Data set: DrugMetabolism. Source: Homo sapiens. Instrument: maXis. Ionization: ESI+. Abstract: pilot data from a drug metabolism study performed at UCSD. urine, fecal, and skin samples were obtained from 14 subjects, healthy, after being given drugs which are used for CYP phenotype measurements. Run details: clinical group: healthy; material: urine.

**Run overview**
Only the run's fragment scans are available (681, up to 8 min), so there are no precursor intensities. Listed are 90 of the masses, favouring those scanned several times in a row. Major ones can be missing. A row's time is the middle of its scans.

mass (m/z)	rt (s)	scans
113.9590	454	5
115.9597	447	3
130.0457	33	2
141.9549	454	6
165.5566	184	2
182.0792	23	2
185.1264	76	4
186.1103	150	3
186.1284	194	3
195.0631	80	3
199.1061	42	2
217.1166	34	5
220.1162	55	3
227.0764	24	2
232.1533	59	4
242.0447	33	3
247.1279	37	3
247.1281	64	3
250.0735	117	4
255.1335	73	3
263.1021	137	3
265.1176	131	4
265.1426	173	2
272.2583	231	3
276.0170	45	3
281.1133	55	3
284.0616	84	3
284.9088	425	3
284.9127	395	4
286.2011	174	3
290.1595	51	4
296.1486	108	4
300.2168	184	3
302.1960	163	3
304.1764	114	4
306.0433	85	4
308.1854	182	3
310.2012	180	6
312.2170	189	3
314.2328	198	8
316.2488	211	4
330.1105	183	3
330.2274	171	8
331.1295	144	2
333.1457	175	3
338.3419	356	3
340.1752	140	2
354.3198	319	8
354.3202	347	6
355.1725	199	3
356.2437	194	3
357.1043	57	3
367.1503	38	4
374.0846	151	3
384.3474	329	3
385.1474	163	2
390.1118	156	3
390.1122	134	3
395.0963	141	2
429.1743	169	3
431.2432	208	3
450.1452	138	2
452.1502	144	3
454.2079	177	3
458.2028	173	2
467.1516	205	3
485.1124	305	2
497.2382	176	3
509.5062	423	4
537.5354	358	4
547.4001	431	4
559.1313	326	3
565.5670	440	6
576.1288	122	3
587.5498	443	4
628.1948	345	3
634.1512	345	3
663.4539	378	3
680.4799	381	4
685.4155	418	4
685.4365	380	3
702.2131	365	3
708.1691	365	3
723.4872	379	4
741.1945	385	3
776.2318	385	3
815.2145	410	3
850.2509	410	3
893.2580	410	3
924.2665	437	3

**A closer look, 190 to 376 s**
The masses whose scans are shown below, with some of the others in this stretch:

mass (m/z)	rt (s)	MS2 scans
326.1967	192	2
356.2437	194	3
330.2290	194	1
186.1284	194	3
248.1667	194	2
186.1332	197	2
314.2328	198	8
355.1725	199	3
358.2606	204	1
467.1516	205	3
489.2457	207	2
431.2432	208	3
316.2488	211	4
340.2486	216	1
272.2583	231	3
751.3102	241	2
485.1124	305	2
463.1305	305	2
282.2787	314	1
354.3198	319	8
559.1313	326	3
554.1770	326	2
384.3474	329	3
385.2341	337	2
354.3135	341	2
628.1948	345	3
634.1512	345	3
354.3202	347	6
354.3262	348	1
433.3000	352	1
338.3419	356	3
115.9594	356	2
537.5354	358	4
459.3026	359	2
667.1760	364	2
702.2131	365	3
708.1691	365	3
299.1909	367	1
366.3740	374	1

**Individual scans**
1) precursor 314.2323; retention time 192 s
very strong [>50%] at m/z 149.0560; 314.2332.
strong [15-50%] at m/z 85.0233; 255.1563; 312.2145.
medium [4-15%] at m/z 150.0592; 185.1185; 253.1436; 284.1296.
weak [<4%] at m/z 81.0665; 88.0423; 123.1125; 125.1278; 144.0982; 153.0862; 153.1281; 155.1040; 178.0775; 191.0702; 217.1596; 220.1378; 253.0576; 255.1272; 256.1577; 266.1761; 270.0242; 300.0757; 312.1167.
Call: Composition C17H32NO4+; not identified further. A better scan would help confirm this.

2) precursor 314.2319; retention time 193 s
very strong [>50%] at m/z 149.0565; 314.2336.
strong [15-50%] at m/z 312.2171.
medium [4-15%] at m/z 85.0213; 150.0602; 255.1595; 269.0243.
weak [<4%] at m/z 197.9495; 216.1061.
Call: Composition C17H32NO4+; not identified further. A better scan would help confirm this.

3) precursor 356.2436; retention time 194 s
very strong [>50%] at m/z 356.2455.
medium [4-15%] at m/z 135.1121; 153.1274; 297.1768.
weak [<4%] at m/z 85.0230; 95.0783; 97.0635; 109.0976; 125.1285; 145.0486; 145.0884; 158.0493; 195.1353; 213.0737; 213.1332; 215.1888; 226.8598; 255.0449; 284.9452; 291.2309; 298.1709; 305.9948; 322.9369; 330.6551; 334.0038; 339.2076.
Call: Ion formula probably C19H34NO5+. A better scan would help confirm this.

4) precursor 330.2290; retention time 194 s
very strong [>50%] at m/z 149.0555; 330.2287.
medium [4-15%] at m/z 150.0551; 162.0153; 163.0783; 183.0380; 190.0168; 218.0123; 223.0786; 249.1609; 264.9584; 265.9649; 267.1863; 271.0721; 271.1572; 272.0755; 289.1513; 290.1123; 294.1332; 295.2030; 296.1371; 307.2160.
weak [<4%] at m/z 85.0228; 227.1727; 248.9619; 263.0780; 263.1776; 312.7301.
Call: Ion formula probably C17H32NO5+. A better scan would help confirm this.

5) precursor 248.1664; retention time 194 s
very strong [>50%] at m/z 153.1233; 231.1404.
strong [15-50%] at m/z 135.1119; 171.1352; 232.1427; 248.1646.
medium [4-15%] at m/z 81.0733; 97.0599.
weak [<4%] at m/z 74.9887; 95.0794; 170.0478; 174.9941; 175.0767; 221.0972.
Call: Ion formula probably C12H26NO2S+. Another ion of the same compound would help confirm this.

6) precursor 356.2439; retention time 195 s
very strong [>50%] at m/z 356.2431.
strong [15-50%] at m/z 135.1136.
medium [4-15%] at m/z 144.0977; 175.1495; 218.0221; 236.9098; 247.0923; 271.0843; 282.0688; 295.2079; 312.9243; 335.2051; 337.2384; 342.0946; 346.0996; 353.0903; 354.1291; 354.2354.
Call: Ion formula probably C19H34NO5+. A better scan would help confirm this.

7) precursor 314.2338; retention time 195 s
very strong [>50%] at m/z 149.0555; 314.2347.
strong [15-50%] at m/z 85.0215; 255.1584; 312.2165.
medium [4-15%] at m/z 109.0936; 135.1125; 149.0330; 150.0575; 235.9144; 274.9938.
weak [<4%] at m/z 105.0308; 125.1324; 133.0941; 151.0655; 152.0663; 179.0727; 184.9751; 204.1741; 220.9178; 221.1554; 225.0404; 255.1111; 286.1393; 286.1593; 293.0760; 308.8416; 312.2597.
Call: Composition C17H32NO4+; not identified further. A better scan would help confirm this. Some main peaks are unassigned, so the spectrum may be mixed.

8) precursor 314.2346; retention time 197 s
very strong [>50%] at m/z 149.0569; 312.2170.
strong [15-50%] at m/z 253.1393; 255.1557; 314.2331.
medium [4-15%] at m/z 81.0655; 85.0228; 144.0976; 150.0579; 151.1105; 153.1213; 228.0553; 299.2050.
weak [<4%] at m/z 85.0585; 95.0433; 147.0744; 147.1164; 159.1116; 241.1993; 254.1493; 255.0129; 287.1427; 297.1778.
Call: Composition C17H32NO4+; not identified further. A better scan would help confirm this. Some main peaks are unassigned, so the spectrum may be mixed.

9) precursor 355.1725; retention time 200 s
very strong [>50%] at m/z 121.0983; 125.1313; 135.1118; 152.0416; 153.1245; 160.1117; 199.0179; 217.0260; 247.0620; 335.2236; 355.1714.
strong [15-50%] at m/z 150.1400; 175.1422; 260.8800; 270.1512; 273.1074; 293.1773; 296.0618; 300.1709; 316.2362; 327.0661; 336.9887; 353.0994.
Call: Composition C16H28NaO7+; not identified further. A better scan would help confirm this. Some main peaks are unassigned, so the spectrum may be mixed.

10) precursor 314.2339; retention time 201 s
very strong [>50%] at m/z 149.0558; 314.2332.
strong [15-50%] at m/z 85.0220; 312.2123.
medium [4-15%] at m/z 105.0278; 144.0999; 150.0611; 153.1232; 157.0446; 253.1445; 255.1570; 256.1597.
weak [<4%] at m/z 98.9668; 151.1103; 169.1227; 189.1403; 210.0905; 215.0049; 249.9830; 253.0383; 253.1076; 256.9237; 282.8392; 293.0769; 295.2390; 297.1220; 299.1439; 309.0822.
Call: Composition C17H32NO4+; not identified further.

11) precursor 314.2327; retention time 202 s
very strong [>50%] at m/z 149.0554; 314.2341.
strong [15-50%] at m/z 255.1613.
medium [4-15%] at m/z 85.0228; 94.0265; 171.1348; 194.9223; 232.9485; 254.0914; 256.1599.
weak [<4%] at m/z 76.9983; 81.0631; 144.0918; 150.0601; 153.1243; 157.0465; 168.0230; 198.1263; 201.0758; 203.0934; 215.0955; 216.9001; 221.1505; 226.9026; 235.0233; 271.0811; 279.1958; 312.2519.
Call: Composition C17H32NO4+; not identified further.

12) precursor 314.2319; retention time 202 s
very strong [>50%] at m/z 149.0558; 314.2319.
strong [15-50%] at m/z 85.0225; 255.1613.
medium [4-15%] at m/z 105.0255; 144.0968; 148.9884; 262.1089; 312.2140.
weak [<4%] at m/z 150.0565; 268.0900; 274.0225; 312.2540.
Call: Ion formula probably C17H32NO4+. A better scan would help confirm this. Some main peaks are unassigned, so the spectrum may be mixed.

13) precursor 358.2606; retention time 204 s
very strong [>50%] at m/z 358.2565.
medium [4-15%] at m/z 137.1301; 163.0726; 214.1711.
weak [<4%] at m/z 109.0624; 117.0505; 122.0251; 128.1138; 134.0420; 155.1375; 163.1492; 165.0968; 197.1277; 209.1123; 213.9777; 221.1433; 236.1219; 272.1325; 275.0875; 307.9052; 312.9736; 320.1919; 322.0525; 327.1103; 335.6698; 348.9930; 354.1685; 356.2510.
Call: Ion formula probably C19H36NO5+. A better scan would help confirm this.

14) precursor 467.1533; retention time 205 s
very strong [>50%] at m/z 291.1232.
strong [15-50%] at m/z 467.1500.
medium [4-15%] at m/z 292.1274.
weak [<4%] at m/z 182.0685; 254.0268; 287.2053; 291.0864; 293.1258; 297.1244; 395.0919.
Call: Ion formula probably C20H28NaO11+. Confidence 0.63.
Peak assignments: 291.1232: C16H19O5+; 467.1500: precursor

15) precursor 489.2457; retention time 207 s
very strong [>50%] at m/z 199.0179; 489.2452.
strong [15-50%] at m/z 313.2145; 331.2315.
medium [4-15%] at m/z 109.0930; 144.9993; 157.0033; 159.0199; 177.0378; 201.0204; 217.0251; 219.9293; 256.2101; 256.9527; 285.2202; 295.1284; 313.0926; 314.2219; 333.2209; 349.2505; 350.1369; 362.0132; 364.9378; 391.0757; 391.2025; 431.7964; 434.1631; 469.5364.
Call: Composition C25H38NaO8+; not identified further. Confidence 0.92.
Peak assignments: 295.1284: C17H20NaO3+; 313.0926: C14H17O8+; 349.2505: C23H34NaO+; 489.2452: precursor
Candidates for C25H38O8 [M+Na]+, with the chance of each: 35% Androsterone glucuronide, CC12CCC3C(CCC4CC(OC5OC(C(=O)O)C(O)C(O)C5O)CCC43C)C1CCC2=O; 6% CC12CCC3C(CCC4CC(OC(=O)C5OC(O)C(O)C(O)C5O)CCC43C)C1CCC2=O; 59% something else

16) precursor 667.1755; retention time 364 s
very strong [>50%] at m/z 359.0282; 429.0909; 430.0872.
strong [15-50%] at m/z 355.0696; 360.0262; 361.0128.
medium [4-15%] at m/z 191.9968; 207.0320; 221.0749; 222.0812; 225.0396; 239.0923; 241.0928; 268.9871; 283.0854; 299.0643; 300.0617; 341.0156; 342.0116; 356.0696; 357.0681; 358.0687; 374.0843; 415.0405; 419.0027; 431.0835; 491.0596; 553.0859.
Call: Reads as siloxane background ion. Confidence 0.95.

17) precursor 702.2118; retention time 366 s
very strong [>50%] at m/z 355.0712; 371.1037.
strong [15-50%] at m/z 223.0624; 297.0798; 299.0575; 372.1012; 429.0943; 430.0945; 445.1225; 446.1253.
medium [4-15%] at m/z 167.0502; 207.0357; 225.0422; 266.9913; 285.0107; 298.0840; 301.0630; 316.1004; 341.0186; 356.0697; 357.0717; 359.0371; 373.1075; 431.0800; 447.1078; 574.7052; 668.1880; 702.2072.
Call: Reads as siloxane background ion. Confidence 0.95.

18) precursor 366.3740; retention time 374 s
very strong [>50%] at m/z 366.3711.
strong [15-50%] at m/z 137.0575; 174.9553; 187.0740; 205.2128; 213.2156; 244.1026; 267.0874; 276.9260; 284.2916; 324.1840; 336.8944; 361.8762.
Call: Ion formula probably C24H48NO+. A better scan would help confirm this.

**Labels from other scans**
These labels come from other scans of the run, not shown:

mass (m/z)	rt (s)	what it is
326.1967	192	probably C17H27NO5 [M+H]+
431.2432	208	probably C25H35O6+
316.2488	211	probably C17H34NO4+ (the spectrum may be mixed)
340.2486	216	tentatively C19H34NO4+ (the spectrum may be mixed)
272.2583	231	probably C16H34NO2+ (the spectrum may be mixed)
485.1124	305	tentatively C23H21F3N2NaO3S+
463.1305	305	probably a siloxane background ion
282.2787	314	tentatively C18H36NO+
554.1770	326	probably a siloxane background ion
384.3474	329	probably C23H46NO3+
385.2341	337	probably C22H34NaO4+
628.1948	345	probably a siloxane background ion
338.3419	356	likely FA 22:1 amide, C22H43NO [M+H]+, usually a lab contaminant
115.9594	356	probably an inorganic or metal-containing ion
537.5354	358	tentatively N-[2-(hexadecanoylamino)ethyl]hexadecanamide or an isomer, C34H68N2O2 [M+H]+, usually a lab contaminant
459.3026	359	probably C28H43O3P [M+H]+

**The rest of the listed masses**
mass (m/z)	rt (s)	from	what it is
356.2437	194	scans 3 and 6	tentatively C19H34NO5+
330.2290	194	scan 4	tentatively C17H32NO5+
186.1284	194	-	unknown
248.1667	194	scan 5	tentatively C12H26NO2S+
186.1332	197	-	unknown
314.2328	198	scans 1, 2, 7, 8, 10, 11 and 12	probably C17H32NO4+
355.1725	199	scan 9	probably C16H28NaO7+ (the spectrum may be mixed)
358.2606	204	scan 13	tentatively C19H36NO5+
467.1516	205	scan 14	tentatively C20H28NaO11+
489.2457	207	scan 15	C25H38NaO8+
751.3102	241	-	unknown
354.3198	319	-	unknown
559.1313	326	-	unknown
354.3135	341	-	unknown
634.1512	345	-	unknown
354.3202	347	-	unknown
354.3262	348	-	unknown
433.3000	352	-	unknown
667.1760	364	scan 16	probably a siloxane background ion
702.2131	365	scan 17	probably a siloxane background ion
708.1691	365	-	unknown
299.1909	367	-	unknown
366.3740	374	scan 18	tentatively C24H48NO+